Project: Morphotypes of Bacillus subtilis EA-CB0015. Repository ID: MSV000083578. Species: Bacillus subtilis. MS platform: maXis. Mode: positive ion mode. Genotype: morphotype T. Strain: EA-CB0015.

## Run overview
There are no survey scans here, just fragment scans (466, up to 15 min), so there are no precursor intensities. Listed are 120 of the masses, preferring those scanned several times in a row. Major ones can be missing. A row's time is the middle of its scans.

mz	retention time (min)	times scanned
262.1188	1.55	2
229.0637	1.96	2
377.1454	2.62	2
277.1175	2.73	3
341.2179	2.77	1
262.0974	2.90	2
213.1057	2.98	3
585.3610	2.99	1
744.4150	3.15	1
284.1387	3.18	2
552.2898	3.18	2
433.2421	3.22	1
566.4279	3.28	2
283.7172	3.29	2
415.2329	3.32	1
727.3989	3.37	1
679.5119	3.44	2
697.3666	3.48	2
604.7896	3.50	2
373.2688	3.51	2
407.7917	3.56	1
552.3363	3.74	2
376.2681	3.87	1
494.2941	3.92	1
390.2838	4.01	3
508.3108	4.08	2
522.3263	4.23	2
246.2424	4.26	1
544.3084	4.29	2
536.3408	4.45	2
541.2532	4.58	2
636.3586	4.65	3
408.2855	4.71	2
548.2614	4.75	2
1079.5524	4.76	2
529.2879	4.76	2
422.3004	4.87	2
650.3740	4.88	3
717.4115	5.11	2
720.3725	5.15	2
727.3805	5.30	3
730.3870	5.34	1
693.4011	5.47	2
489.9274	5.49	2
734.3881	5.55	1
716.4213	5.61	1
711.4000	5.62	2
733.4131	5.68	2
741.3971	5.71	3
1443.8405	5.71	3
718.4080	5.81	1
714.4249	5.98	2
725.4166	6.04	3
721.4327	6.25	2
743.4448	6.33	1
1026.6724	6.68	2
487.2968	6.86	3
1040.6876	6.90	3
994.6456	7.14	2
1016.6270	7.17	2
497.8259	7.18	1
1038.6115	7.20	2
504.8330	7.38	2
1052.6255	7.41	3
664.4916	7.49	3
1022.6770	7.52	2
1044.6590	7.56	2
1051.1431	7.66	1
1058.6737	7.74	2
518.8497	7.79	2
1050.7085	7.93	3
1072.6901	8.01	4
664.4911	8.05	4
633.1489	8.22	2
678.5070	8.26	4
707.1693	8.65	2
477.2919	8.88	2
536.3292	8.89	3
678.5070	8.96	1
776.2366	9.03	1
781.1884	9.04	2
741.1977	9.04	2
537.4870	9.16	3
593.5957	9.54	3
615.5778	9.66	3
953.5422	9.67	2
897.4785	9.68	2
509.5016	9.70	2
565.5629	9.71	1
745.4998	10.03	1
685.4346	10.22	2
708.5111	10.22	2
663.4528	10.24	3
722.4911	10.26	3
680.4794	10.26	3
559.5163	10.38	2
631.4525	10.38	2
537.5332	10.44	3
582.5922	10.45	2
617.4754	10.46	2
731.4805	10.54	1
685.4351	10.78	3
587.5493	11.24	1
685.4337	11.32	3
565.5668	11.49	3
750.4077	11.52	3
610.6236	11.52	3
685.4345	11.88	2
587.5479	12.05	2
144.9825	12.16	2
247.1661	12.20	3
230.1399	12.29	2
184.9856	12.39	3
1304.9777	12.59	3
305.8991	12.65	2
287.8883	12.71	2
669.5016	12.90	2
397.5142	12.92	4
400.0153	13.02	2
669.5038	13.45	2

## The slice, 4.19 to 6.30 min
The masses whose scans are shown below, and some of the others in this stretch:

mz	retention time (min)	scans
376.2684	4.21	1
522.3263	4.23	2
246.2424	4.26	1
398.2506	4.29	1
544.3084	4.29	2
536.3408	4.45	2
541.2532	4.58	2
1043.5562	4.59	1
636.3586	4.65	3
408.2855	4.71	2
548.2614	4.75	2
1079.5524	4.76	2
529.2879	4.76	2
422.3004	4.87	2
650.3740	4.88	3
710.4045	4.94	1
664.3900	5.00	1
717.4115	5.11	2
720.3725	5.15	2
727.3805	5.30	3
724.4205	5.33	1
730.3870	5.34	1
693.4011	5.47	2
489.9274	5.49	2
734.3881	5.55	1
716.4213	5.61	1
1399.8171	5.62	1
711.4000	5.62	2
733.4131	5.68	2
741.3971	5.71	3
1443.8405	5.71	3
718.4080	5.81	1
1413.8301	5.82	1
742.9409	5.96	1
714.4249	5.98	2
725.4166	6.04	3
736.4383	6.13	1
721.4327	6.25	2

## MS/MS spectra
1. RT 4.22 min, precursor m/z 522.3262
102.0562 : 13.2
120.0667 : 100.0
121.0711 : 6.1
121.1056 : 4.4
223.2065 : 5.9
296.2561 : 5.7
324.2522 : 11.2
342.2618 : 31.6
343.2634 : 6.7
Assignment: Likely formula C25H47NO10 ([M+H]+, ion C25H48NO10+).
Annotated peaks: m/z 102.0562 C4H8NO2+; m/z 120.0667 C4H10NO3+; m/z 223.2065 C15H27O+; m/z 324.2522 C19H34NO3+ loss of C6H14O7; m/z 342.2618 C19H36NO4+ loss of C6H12O6

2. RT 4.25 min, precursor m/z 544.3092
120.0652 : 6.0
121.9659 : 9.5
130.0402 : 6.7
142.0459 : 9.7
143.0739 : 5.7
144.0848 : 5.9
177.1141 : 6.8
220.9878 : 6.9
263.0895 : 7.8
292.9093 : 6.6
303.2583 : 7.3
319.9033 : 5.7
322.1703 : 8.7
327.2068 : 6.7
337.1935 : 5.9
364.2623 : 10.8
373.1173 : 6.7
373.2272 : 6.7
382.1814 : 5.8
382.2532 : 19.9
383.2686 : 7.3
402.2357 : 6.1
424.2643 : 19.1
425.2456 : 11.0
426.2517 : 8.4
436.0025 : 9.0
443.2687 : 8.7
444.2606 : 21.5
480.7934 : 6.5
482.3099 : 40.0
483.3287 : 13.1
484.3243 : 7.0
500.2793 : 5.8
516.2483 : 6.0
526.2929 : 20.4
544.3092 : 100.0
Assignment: Elutes with scan 1, and together they fit one molecule, C25H47NO10, as [M+H]+ there and [M+Na]+ here. So this ion is probably C25H47NNaO10+.
Annotated peaks: m/z 120.0652 C4H10NO3+; m/z 177.1141 C8H17O4+; m/z 382.1814 C17H29NNaO7+ loss of C8H18O3; m/z 402.2357 C16H36NO10+ loss of C9H11Na; m/z 424.2643 C21H39NNaO6+ loss of C4H8O4; m/z 426.2517 C22H36NO7+; m/z 443.2687 C23H39O8+; m/z 482.3099 C24H45NNaO7+ loss of CH2O3; m/z 544.3092 C25H47NNaO10+ (precursor)

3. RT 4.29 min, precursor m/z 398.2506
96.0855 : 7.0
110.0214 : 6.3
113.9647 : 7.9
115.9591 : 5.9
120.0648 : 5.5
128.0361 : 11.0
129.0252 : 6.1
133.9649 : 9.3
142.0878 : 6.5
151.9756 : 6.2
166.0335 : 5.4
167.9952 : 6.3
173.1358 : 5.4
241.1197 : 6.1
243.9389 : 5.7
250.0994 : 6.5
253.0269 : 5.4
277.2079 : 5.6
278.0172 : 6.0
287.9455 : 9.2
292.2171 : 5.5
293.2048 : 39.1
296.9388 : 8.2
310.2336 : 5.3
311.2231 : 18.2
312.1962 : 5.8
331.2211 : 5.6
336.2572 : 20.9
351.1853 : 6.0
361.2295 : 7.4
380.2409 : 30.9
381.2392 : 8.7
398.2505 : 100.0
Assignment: Composition C19H37NNaO6+; not identified further. This ion alone may not settle the call.

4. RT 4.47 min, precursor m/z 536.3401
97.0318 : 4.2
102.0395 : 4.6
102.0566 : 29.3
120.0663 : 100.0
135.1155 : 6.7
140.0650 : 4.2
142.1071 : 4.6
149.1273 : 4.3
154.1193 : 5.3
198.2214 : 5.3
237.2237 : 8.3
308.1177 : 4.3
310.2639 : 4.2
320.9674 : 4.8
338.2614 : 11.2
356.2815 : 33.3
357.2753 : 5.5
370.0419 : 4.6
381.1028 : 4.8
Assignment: Likely formula C26H49NO10 ([M+H]+, ion C26H50NO10+).
Annotated peaks: m/z 102.0566 C4H8NO2+; m/z 120.0663 C4H10NO3+; m/z 198.2214 C13H28N+; m/z 237.2237 C16H29O+; m/z 356.2815 C20H38NO4+ loss of C6H12O6

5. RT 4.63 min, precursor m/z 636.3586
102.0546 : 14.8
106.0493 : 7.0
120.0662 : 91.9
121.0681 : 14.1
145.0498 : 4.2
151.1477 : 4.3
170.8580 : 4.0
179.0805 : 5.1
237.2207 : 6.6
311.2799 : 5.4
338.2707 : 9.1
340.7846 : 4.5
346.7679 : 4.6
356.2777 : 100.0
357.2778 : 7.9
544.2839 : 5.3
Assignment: Likely formula C30H53NO13 ([M+H]+, ion C30H54NO13+).
Annotated peaks: m/z 102.0546 C4H8NO2+; m/z 106.0493 C3H8NO3+; m/z 120.0662 C4H10NO3+; m/z 145.0498 C6H9O4+; m/z 151.1477 C11H19+; m/z 237.2207 C16H29O+; m/z 338.2707 C20H36NO3+; m/z 356.2777 C20H38NO4+

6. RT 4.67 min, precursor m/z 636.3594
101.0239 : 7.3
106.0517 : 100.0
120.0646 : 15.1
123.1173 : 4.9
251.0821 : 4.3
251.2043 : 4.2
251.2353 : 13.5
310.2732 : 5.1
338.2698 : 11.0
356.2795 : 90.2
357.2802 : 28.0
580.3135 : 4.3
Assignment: Best ion formula, uncertain: C30H54NO13+.

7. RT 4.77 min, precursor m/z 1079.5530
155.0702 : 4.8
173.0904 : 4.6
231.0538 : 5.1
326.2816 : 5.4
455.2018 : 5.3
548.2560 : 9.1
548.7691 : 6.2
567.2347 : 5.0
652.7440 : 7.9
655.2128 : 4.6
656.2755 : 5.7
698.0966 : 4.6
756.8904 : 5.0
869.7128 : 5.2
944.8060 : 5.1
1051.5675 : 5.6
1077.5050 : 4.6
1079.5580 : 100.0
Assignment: Best ion formula, uncertain: C49H76N12NaO14+. This ion alone may not settle the call.

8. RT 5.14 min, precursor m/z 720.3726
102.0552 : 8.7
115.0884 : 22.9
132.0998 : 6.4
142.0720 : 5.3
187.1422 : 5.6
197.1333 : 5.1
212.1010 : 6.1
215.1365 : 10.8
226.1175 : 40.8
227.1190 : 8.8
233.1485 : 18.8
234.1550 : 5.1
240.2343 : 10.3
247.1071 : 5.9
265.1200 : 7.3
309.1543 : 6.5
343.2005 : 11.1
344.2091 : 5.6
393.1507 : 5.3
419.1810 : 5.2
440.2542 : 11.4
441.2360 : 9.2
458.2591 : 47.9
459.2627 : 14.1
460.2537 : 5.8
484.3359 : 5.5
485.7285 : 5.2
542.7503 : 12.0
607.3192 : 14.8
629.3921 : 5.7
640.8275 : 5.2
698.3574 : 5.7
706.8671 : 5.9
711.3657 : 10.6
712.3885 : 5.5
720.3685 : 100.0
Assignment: Low-mass fragments fit 115.0884 C5H11N2O+, 102.0552 C4H8NO2+. Formula: undetermined. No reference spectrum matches.

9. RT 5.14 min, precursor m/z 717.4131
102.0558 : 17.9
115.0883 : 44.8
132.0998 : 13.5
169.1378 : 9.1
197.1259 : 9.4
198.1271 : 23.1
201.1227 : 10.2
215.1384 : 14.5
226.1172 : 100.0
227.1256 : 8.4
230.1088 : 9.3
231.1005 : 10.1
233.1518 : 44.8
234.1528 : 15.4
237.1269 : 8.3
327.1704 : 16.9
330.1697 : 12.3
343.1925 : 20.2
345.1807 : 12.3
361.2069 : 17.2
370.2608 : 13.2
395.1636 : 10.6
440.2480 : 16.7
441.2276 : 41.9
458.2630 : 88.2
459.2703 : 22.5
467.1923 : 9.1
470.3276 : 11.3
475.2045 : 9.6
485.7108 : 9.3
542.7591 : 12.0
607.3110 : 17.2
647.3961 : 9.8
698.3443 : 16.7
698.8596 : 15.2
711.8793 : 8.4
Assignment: Low-mass fragments fit 115.0883 C5H11N2O+, 102.0558 C4H8NO2+. Formula: undetermined. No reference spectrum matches.

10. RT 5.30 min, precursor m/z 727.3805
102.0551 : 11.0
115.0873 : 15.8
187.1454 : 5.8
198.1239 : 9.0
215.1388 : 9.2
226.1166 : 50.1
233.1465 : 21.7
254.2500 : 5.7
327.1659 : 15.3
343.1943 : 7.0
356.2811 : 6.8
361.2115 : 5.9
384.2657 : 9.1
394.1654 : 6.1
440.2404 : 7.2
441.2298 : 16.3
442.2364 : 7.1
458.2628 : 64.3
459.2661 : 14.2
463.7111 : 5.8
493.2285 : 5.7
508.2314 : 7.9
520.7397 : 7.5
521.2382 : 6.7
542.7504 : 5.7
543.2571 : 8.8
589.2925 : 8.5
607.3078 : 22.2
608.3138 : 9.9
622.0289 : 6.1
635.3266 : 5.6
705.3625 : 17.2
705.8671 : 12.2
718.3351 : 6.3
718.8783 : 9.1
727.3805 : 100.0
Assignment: Low-mass fragments fit 115.0873 C5H11N2O+, 102.0551 C4H8NO2+. Formula: undetermined. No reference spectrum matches.

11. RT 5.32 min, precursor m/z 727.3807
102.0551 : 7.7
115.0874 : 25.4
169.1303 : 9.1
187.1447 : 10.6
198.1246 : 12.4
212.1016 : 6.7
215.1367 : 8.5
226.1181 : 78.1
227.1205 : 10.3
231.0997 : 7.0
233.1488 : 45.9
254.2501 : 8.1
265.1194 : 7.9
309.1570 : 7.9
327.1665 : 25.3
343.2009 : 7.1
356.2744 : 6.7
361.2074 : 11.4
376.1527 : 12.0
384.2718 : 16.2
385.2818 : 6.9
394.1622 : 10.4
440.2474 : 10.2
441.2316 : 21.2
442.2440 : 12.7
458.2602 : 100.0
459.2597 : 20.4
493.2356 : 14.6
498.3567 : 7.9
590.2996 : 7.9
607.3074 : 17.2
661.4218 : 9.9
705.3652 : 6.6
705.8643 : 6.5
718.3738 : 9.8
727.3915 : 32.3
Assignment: Low-mass fragments fit 115.0874 C5H11N2O+, 102.0551 C4H8NO2+. Formula: undetermined. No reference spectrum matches.

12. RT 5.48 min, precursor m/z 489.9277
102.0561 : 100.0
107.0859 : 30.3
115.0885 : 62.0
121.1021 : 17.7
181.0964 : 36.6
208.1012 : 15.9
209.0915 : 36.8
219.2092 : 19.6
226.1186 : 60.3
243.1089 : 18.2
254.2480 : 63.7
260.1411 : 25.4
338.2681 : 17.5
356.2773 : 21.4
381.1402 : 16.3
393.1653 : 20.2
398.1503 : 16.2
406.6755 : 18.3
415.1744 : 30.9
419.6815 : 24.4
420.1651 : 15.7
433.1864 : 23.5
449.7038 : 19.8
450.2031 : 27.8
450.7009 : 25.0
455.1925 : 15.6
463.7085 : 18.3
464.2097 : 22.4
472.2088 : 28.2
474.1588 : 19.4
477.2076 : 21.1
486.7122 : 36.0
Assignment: Low-mass fragments fit 121.1021 C9H13+, 107.0859 C8H11+, 102.0561 C4H8NO2+. Formula: undetermined. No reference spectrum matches.

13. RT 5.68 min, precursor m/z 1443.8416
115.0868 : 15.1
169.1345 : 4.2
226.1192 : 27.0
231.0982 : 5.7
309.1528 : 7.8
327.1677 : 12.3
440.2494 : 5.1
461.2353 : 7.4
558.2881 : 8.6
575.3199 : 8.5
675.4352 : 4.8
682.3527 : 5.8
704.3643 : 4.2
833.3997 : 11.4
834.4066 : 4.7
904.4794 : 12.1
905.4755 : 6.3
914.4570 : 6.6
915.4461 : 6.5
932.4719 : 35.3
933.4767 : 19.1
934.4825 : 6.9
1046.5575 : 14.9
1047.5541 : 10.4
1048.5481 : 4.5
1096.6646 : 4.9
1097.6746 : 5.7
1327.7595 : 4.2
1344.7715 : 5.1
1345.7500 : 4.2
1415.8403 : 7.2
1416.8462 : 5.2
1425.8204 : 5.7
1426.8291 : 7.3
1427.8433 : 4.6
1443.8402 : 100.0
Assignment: Tentatively Lyngbyacyclamide A, CCCCCCCC1CC(=O)NC(C(C)C)C(=O)NC(C(O)C(C)C)C(=O)NC(CCO)C(=O)NC(CC(C)C)C(=O)NC(CCC(N)=O)C(=O)N(C)C(C(C)CC)C(=O)NC(C(O)C(N)=O)C(=O)NC(C(C)O)C(=O)N2CCCC2C(=O)NC(Cc2ccccc2)C(=O)NC(C(C)O)C(=O)N1 or a related isomer (C69H114N14O19, [M+H]+).
Annotated peaks: m/z 115.0868 C5H11N2O+; m/z 169.1345 C9H17N2O+; m/z 226.1192 C10H16N3O3+; m/z 1416.8462 C68H114N13O19+ loss of HCN; m/z 1426.8291 C69H112N13O19+ loss of NH3; m/z 1443.8402 C69H115N14O19+ (precursor)

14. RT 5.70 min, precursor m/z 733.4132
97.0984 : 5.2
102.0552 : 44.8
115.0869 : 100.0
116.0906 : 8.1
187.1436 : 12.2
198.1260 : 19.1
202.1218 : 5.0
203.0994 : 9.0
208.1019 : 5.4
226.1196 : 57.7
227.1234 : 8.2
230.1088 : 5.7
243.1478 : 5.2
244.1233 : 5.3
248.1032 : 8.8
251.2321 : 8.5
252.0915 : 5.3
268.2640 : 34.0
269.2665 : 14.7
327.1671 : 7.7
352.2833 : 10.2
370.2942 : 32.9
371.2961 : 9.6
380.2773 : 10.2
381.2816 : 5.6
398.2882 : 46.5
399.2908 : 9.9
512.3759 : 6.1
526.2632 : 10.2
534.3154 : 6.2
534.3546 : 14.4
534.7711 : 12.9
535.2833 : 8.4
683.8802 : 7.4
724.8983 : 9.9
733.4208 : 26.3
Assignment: Low-mass fragments fit 115.0869 C5H11N2O+, 102.0552 C4H8NO2+. Formula: undetermined. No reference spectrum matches.

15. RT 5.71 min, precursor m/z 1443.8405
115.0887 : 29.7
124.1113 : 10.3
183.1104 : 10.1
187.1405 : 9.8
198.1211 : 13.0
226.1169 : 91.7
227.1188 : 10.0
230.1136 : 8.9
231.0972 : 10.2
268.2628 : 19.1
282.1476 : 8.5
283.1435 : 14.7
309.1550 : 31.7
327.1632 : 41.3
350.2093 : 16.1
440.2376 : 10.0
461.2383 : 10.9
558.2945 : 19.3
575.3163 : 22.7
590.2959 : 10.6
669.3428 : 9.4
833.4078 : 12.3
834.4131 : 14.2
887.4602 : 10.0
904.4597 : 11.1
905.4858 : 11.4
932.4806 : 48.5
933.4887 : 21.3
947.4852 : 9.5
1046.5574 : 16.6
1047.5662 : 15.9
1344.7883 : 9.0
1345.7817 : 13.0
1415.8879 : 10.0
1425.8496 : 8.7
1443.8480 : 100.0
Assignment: Likely formula C69H114N14O19 ([M+H]+, ion C69H115N14O19+). This scan alone may not settle the call.
Annotated peaks: m/z 124.1113 C8H14N+; m/z 1425.8496 C69H113N14O18+ loss of H2O; m/z 1443.8480 C69H115N14O19+ (precursor)

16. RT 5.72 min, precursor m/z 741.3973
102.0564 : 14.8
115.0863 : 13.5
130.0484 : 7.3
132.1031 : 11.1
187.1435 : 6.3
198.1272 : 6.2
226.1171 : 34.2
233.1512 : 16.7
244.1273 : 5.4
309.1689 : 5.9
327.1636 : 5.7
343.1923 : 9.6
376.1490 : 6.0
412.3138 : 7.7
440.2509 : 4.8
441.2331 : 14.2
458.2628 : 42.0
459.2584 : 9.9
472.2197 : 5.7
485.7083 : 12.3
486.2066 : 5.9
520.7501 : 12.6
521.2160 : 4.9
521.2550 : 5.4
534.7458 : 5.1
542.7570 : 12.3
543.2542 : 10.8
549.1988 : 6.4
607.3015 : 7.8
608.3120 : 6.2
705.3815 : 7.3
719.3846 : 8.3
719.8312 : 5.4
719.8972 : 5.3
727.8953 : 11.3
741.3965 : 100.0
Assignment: Mass differences fit 2 H2O to 705.3815. Low-mass fragments fit 115.0863 C5H11N2O+, 102.0564 C4H8NO2+. Formula: undetermined. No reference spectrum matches.

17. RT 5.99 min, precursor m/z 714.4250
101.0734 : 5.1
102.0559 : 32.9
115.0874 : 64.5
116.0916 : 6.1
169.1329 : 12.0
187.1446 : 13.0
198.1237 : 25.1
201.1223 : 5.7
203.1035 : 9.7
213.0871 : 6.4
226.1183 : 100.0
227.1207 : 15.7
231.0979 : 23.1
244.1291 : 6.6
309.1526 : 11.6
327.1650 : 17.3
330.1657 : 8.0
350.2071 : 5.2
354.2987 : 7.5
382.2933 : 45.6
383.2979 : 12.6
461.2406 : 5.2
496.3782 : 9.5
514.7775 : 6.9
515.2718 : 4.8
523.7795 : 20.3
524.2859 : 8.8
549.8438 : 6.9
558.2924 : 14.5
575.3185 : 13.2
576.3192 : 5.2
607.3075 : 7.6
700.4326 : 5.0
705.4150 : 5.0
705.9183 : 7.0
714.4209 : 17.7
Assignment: Low-mass fragments fit 115.0874 C5H11N2O+, 102.0559 C4H8NO2+. Formula: undetermined. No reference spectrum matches.

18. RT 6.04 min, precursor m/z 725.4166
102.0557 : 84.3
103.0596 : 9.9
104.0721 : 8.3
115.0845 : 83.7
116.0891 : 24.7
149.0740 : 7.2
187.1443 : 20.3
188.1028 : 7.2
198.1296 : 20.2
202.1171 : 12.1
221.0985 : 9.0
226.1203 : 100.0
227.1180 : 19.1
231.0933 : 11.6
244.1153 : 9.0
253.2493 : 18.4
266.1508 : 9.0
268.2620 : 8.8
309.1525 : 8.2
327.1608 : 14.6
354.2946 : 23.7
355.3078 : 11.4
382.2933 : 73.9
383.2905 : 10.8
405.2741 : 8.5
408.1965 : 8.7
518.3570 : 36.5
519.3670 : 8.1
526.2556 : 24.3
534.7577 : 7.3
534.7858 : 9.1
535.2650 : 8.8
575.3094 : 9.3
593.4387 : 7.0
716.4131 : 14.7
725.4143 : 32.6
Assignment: Low-mass fragments fit 104.0721 C4H10NO2+, 102.0557 C4H8NO2+. Formula: undetermined. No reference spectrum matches.

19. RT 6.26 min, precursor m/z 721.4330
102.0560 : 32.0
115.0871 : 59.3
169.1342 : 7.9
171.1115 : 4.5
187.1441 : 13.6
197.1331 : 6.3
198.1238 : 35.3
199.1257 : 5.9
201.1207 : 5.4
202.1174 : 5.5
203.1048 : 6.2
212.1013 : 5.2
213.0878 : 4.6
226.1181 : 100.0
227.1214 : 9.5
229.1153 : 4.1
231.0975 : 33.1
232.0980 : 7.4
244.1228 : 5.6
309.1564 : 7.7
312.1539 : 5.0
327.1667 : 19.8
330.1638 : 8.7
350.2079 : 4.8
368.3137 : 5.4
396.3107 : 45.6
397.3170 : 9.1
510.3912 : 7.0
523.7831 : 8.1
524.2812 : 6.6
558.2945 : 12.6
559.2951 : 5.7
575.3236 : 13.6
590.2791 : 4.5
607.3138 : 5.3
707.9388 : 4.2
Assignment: Low-mass fragments fit 115.0871 C5H11N2O+, 102.0560 C4H8NO2+. Formula: undetermined. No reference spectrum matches.

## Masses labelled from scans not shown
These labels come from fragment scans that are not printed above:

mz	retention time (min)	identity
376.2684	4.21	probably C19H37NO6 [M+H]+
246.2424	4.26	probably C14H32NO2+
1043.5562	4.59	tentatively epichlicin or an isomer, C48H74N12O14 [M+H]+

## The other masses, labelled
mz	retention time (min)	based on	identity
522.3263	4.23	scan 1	probably C25H47NO10 [M+H]+
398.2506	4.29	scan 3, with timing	probably [M+Na]+ of the molecule that gives 376.2684 (C19H37NO6)
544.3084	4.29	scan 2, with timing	probably [M+Na]+ of the molecule that gives 522.3263 (C25H47NO10)
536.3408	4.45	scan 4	probably C26H49NO10 [M+H]+
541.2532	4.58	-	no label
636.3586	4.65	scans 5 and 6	probably C30H53NO13 [M+H]+
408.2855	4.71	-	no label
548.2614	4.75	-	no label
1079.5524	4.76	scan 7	tentatively C49H76N12NaO14+
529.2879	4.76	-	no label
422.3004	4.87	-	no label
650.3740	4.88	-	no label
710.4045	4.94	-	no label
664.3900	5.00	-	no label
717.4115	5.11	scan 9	no label
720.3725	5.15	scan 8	no label
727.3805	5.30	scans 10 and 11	no label
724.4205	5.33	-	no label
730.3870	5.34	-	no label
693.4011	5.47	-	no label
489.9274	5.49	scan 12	no label
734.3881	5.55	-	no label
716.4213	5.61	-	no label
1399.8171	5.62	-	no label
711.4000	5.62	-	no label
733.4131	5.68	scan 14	no label
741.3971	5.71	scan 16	no label
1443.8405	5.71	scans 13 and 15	tentatively Lyngbyacyclamide A or an isomer, C69H114N14O19 [M+H]+
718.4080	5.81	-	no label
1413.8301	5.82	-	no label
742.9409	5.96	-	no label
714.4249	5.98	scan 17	no label
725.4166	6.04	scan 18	no label
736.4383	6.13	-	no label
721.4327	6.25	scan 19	no label

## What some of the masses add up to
- At 4.21 min, 2 masses probably come from one molecule, C19H37NO6: 376.2684 [M+H]+ and 398.2506 [M+Na]+.
- At 4.23 min, 2 masses probably come from one molecule, C25H47NO10: 522.3263 [M+H]+ and 544.3084 [M+Na]+.